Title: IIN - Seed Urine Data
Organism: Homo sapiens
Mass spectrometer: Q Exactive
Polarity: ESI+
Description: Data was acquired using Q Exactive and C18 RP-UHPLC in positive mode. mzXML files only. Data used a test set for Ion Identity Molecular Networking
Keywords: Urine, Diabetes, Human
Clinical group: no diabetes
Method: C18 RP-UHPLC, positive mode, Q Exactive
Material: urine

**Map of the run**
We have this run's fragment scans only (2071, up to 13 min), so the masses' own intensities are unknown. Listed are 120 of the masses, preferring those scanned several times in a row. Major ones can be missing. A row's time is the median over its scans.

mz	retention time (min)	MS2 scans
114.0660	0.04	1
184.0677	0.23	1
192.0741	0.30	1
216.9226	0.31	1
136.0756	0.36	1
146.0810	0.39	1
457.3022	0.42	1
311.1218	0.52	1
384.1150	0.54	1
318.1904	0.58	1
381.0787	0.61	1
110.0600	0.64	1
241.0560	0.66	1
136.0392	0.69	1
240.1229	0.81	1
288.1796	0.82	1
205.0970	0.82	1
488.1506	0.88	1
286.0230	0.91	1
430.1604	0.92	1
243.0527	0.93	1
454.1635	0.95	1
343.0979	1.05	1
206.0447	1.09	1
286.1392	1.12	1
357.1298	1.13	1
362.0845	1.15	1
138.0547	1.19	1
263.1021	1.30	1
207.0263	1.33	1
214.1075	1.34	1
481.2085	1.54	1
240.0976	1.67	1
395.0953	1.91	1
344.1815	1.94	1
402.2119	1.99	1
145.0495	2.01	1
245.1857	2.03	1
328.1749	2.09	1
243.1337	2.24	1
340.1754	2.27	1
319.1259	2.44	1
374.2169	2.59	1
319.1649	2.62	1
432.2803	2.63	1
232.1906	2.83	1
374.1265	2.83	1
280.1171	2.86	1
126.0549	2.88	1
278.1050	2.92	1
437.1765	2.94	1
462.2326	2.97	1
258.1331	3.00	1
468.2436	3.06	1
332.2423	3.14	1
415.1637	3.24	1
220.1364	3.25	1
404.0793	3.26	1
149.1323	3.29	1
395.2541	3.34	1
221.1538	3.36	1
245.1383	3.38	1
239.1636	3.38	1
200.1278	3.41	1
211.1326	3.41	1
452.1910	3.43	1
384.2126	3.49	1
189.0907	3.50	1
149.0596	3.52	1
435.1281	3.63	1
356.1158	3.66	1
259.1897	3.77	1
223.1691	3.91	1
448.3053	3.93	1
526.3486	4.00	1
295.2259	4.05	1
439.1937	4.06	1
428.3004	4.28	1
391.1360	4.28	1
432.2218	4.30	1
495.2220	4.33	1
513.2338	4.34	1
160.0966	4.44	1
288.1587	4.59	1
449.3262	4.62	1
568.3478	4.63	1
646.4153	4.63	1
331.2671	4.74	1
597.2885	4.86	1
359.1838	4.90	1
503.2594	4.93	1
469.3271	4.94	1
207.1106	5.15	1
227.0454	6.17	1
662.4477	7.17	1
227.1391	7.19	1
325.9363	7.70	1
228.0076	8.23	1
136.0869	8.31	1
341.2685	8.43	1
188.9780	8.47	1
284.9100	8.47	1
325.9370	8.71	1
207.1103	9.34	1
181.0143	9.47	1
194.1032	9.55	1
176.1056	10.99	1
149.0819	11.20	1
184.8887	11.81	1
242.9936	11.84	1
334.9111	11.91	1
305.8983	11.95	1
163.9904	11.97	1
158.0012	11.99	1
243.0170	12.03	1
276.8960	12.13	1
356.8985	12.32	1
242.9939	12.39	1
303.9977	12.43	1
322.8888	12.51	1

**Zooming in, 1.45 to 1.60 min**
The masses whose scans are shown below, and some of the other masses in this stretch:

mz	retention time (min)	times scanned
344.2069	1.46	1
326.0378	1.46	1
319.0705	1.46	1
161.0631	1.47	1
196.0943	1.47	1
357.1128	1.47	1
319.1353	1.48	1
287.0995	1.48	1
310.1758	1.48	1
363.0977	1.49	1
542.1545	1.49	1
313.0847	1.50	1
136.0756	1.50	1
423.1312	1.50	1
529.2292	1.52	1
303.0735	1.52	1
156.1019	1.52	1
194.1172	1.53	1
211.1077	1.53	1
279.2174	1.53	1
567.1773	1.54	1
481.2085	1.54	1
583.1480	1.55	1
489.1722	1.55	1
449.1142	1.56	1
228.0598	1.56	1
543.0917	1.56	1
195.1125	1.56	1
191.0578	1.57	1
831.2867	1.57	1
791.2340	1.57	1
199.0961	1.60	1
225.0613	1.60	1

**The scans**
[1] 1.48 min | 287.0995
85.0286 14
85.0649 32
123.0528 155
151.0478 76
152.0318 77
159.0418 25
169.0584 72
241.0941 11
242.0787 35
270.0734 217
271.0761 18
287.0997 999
Neutral formula C13H16N2O4 ([M+Na]+); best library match Phenylacetylglutamine, SMILES O=C(O)C(CCC(N)=O)NC(=O)Cc1ccccc1.
Annotated peaks:
- m/z 287.0997 C13H16N2NaO4+ precursor
- m/z 270.0734 C13H13NNaO4+ (loss of NH3)
- m/z 169.0584 C5H10N2NaO3+ (loss of C8H6O)
- m/z 152.0318 C5H7NNaO3+ (loss of C8H9NO)
- m/z 151.0478 C5H8N2NaO2+ (loss of C8H8O2)
- m/z 123.0528 C4H8N2NaO+ (loss of C9H8O3)

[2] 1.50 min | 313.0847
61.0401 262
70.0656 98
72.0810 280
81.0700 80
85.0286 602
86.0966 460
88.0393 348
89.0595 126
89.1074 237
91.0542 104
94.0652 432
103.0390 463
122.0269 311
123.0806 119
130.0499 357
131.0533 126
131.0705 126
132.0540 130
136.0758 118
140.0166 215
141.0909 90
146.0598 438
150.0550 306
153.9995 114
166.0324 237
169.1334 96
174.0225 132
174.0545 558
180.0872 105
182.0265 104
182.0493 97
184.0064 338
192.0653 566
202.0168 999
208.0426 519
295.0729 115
C13H17N2O5S+; most likely C13H16N2O5S as [M+H]+. No structure assigned.
Annotated peaks:
- m/z 208.0426 C10H10NO2S+ (loss of C3H7NO3)
- m/z 202.0168 C7H8NO4S+ (loss of C6H9NO)
- m/z 192.0653 C10H10NO3+ (loss of C3H7NO2S)
- m/z 184.0064 C7H6NO3S+ (loss of C6H11NO2)
- m/z 182.0265 C8H8NO2S+ (loss of C5H9NO3)
- m/z 174.0545 C10H8NO2+ (loss of C3H9NO3S)
- m/z 174.0225 C6H8NO3S+ (loss of C7H9NO2)
- m/z 166.0324 C8H8NOS+ (loss of C5H9NO4)
- m/z 150.0550 C8H8NO2+ (loss of C5H9NO3S)
- m/z 146.0598 C9H8NO+ (loss of C4H9NO4S)
- m/z 141.0909 C8H13O2+ (loss of C5H4N2O3S)
- m/z 140.0166 C6H6NOS+ (loss of C7H11NO4)
- m/z 136.0758 C8H10NO+ (loss of C5H7NO4S)
- m/z 131.0705 C6H11O3+ (loss of C7H6N2O2S)
- m/z 130.0499 C5H8NO3+ (loss of C8H9NO2S)
- m/z 123.0806 C8H11O+ (loss of C5H6N2O4S)
- m/z 122.0269 C3H8NO2S+ (loss of C10H9NO3)
- m/z 103.0390 C4H7O3+
- m/z 94.0652 C6H8N+
- m/z 91.0542 C7H7+
- m/z 89.0595 C4H9O2+
- m/z 88.0393 C3H6NO2+
- m/z 86.0966 C5H12N+
- m/z 85.0286 C4H5O2+
- m/z 81.0700 C6H9+
- m/z 72.0810 C4H10N+
- m/z 70.0656 C4H8N+
Chance of each structure for C13H16N2O5S [M+H]+:
- Acetaminophen mercapturate, CC(=O)Nc1ccc(O)c(SCC(NC(C)=O)C(=O)O)c1, p=0.38
- not listed, p=0.62

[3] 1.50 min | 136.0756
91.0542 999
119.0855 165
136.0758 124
Composition C8H10NO+; not identified further.
Annotated peaks:
- m/z 136.0758 C8H10NO+ precursor
- m/z 91.0542 C7H7+ (loss of CH3NO)

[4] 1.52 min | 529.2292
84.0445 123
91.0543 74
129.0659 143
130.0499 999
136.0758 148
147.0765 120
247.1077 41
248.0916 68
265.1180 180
Composition C26H33N4O8+; not identified further. Class: Carboxylic acids and derivatives.
Annotated peaks:
- m/z 265.1180 C13H17N2O4+
- m/z 248.0916 C13H14NO4+
- m/z 247.1077 C13H15N2O3+
- m/z 147.0765 C5H11N2O3+
- m/z 136.0758 C8H10NO+
- m/z 130.0499 C5H8NO3+
- m/z 129.0659 C5H9N2O2+
- m/z 91.0543 C7H7+
- m/z 84.0445 C4H6NO+

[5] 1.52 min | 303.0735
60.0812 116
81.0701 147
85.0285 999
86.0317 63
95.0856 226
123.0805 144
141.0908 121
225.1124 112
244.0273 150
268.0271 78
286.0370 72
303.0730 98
Appears at about the same time as scan 1, and together they fit one molecule, C13H16N2O4, as [M+Na]+ there and [M+K]+ here. Without that clue: Small ions: 141.0908 C8H13O2+, 123.0805 C8H11O+, 95.0856 C7H11+, 85.0285 C4H5O2+, 81.0701 C6H9+, 60.0812 C3H10N+. Formula: undetermined. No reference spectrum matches.

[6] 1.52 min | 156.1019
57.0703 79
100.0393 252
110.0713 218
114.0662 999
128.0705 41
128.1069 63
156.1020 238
Composition C8H14NO2+; not identified further.

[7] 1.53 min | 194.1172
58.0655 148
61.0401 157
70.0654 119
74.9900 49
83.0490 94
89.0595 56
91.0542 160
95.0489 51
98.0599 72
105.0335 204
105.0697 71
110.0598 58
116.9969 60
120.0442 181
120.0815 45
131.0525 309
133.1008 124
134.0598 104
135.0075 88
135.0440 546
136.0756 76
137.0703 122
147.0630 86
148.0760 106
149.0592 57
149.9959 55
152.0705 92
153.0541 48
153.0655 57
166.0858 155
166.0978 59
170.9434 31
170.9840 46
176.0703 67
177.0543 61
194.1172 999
Composition C11H16NO2+; not identified further.
Annotated peaks:
- m/z 194.1172 C11H16NO2+ precursor
- m/z 166.0978 C10H14O2+•
- m/z 166.0858 C9H12NO2+ (loss of C2H4)
- m/z 152.0705 C8H10NO2+ (loss of C3H6)
- m/z 149.0592 C9H9O2+ (loss of C2H7N)
- m/z 148.0760 C9H10NO+ (loss of C2H6O)
- m/z 136.0756 C8H10NO+ (loss of C3H6O)
- m/z 135.0440 C8H7O2+ (loss of C3H9N)
- m/z 134.0598 C8H8NO+ (loss of C3H8O)
- m/z 133.1008 C10H13+ (loss of CH3NO2)
- m/z 120.0815 C8H10N+ (loss of C3H6O2)
- m/z 120.0442 C7H6NO+ (loss of C4H10O)
- m/z 110.0598 C6H8NO+ (loss of C5H8O)
- m/z 105.0697 C8H9+ (loss of C3H7NO2)
- m/z 105.0335 C7H5O+ (loss of C4H11NO)
- m/z 98.0599 C5H8NO+ (loss of C6H8O)
- m/z 95.0489 C6H7O+ (loss of C5H9NO)
- m/z 91.0542 C7H7+ (loss of C4H9NO2)
- m/z 83.0490 C5H7O+ (loss of C6H9NO)
- m/z 70.0654 C4H8N+ (loss of C7H8O2)
- m/z 58.0655 C3H8N+ (loss of C8H8O2)

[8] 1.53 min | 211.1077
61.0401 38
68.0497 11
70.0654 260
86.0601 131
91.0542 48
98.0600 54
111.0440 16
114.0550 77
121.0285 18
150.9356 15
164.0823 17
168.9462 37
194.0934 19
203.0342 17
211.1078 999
Tentatively Cyclic-Pro-hyp, O=C1C2CC(O)CN2C(=O)C2CCCN12 or a related isomer (C10H14N2O3, [M+H]+).
Annotated peaks:
- m/z 211.1078 C10H15N2O3+ precursor
- m/z 121.0285 C7H5O2+ (loss of C3H10N2O)
- m/z 114.0550 C5H8NO2+ (loss of C5H7NO)
- m/z 111.0440 C6H7O2+ (loss of C4H8N2O)
- m/z 98.0600 C5H8NO+ (loss of C5H7NO2)
- m/z 91.0542 C7H7+ (loss of C3H8N2O3)
- m/z 86.0601 C4H8NO+ (loss of C6H7NO2)
- m/z 70.0654 C4H8N+ (loss of C6H7NO3)
- m/z 68.0497 C4H6N+ (loss of C6H9NO3)

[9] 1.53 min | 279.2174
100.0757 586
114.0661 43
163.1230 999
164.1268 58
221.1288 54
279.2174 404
Best ion formula, uncertain: C15H27N4O+.
Annotated peaks:
- m/z 279.2174 C15H27N4O+ precursor
- m/z 163.1230 C10H15N2+ (loss of C5H12N2O)
- m/z 114.0661 C4H8N3O+ (loss of C11H19N)
- m/z 100.0757 C5H10NO+ (loss of C10H17N3)

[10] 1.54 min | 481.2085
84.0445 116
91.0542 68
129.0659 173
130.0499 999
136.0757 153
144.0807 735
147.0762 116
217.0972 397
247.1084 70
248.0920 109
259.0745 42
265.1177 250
Small ions: 147.0762 C5H11N2O3+, 144.0807 C10H10N+, 136.0757 C8H10NO+, 130.0499 C5H8NO3+, 129.0659 C5H9N2O2+, 91.0542 C7H7+, 84.0445 C4H6NO+. Formula: undetermined. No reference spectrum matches.

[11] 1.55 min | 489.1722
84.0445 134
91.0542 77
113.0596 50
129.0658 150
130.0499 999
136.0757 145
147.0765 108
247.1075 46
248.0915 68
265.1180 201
Small ions: 147.0765 C5H11N2O3+, 136.0757 C8H10NO+, 130.0499 C5H8NO3+, 129.0658 C5H9N2O2+, 91.0542 C7H7+, 84.0445 C4H6NO+. Formula: undetermined. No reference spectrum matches.

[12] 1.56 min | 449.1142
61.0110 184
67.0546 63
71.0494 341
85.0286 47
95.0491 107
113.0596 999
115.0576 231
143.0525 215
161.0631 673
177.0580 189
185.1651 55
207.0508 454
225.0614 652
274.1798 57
Possibly a dimer of the ion at 225.0614. Small ions: 113.0596 C6H9O2+, 95.0491 C6H7O+, 71.0494 C4H7O+, 67.0546 C5H7+. Formula: undetermined. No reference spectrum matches.

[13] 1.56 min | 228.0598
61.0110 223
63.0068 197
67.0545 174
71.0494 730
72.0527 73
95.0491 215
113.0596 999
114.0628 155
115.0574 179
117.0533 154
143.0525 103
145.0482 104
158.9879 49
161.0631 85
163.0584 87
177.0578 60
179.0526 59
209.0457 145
Small ions: 71.0494 C4H7O+. Formula: undetermined. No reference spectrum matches.

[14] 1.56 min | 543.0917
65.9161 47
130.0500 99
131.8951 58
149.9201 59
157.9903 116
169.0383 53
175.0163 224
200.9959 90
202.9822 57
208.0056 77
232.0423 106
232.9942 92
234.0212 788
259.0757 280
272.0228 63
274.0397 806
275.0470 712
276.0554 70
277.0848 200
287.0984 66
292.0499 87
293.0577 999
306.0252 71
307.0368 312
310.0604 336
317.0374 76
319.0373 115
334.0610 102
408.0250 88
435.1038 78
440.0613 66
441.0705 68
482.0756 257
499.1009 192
Neutral losses: CO2 to 499.1009. Small ions: 130.0500 C5H8NO3+. Ranked ion formulas (unconfirmed): C21H23N2O13S+, score 0.08. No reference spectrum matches.

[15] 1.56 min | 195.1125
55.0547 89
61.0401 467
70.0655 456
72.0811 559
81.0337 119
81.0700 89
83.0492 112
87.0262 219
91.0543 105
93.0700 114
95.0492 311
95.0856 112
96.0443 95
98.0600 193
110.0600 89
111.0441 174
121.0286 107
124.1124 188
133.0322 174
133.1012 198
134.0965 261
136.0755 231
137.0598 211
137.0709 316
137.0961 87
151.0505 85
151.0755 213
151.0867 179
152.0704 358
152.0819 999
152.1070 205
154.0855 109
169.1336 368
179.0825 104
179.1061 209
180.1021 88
Best ion formula, uncertain: C10H15N2O2+.
Annotated peaks:
- m/z 152.1070 C9H14NO+ (loss of HNCO)
- m/z 152.0704 C8H10NO2+ (loss of C2H5N)
- m/z 151.0867 C8H11N2O+ (loss of C2H4O)
- m/z 151.0755 C9H11O2+ (loss of CH4N2)
- m/z 151.0505 C7H7N2O2+ (loss of C3H8)
- m/z 137.0961 C9H13O+ (loss of CH2N2O)
- m/z 137.0709 C7H9N2O+ (loss of C3H6O)
- m/z 137.0598 C8H9O2+ (loss of C2H6N2)
- m/z 136.0755 C8H10NO+ (loss of C2H5NO)
- m/z 134.0965 C9H12N+ (loss of CH3NO2)
- m/z 124.1124 C8H14N+ (loss of C2HNO2)
- m/z 121.0286 C7H5O2+ (loss of C3H10N2)
- m/z 111.0441 C6H7O2+ (loss of C4H8N2)
- m/z 110.0600 C6H8NO+ (loss of C4H7NO)
- m/z 98.0600 C5H8NO+ (loss of C5H7NO)
- m/z 96.0443 C5H6NO+ (loss of C5H9NO)
- m/z 95.0856 C7H11+ (loss of C3H4N2O2)
- m/z 95.0492 C6H7O+ (loss of C4H8N2O)
- m/z 93.0700 C7H9+ (loss of C3H6N2O2)
- m/z 91.0543 C7H7+ (loss of C3H8N2O2)
- m/z 83.0492 C5H7O+ (loss of C5H8N2O)
- m/z 81.0700 C6H9+ (loss of C4H6N2O2)
- m/z 81.0337 C5H5O+ (loss of C5H10N2O)
- m/z 72.0811 C4H10N+ (loss of C6H5NO2)
- m/z 70.0655 C4H8N+ (loss of C6H7NO2)
- m/z 55.0547 C4H7+ (loss of C6H8N2O2)

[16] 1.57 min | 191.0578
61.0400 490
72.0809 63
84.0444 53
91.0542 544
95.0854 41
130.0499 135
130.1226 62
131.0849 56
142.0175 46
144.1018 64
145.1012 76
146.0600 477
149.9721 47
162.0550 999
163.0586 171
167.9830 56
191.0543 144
Small ions: 84.0444 C4H6NO+, 72.0809 C4H10N+. Ranked ion formulas (unconfirmed): C7H12ClN2O2+, score 0.31. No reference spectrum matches.

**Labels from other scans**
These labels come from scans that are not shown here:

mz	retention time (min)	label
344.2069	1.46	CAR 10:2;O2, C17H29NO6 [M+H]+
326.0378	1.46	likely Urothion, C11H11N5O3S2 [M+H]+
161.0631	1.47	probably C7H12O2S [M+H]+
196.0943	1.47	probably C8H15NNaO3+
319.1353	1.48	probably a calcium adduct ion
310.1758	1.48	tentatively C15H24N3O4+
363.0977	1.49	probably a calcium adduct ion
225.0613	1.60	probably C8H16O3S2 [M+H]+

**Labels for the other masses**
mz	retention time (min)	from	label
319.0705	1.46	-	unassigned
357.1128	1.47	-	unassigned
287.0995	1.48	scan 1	putatively Phenylacetylglutamine, C13H16N2O4 [M+Na]+
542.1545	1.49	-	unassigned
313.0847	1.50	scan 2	probably C13H16N2O5S [M+H]+
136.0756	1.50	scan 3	C8H10NO+
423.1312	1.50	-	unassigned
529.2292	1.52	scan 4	C26H33N4O8+
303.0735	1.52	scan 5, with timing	probably [M+K]+ of the molecule that gives 287.0995 (putatively Phenylacetylglutamine)
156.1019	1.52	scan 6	probably C8H14NO2+
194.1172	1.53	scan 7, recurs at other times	C11H16NO2+ (perhaps background, or a peak's tail)
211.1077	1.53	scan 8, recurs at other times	tentatively Cyclic-Pro-hyp or an isomer, C10H14N2O3 [M+H]+ (perhaps background, or a peak's tail)
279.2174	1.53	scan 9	tentatively C15H27N4O+
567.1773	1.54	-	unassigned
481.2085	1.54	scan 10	unassigned
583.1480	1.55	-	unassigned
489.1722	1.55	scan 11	unassigned
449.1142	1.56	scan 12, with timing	probably [2M+H]+ of the molecule that gives 225.0613 (C8H16O3S2)
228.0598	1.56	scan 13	unassigned
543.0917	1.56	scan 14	unassigned
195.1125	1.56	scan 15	tentatively C10H15N2O2+
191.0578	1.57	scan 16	unassigned
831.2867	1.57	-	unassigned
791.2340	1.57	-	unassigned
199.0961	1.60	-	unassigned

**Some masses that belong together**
- At 1.48 min, 2 masses probably come from one molecule, putatively Phenylacetylglutamine (C13H16N2O4): 287.0995 [M+Na]+ and 303.0735 [M+K]+.
- At 1.60 min, 2 masses probably come from one molecule, C8H16O3S2: 225.0613 [M+H]+ and 449.1142 [2M+H]+.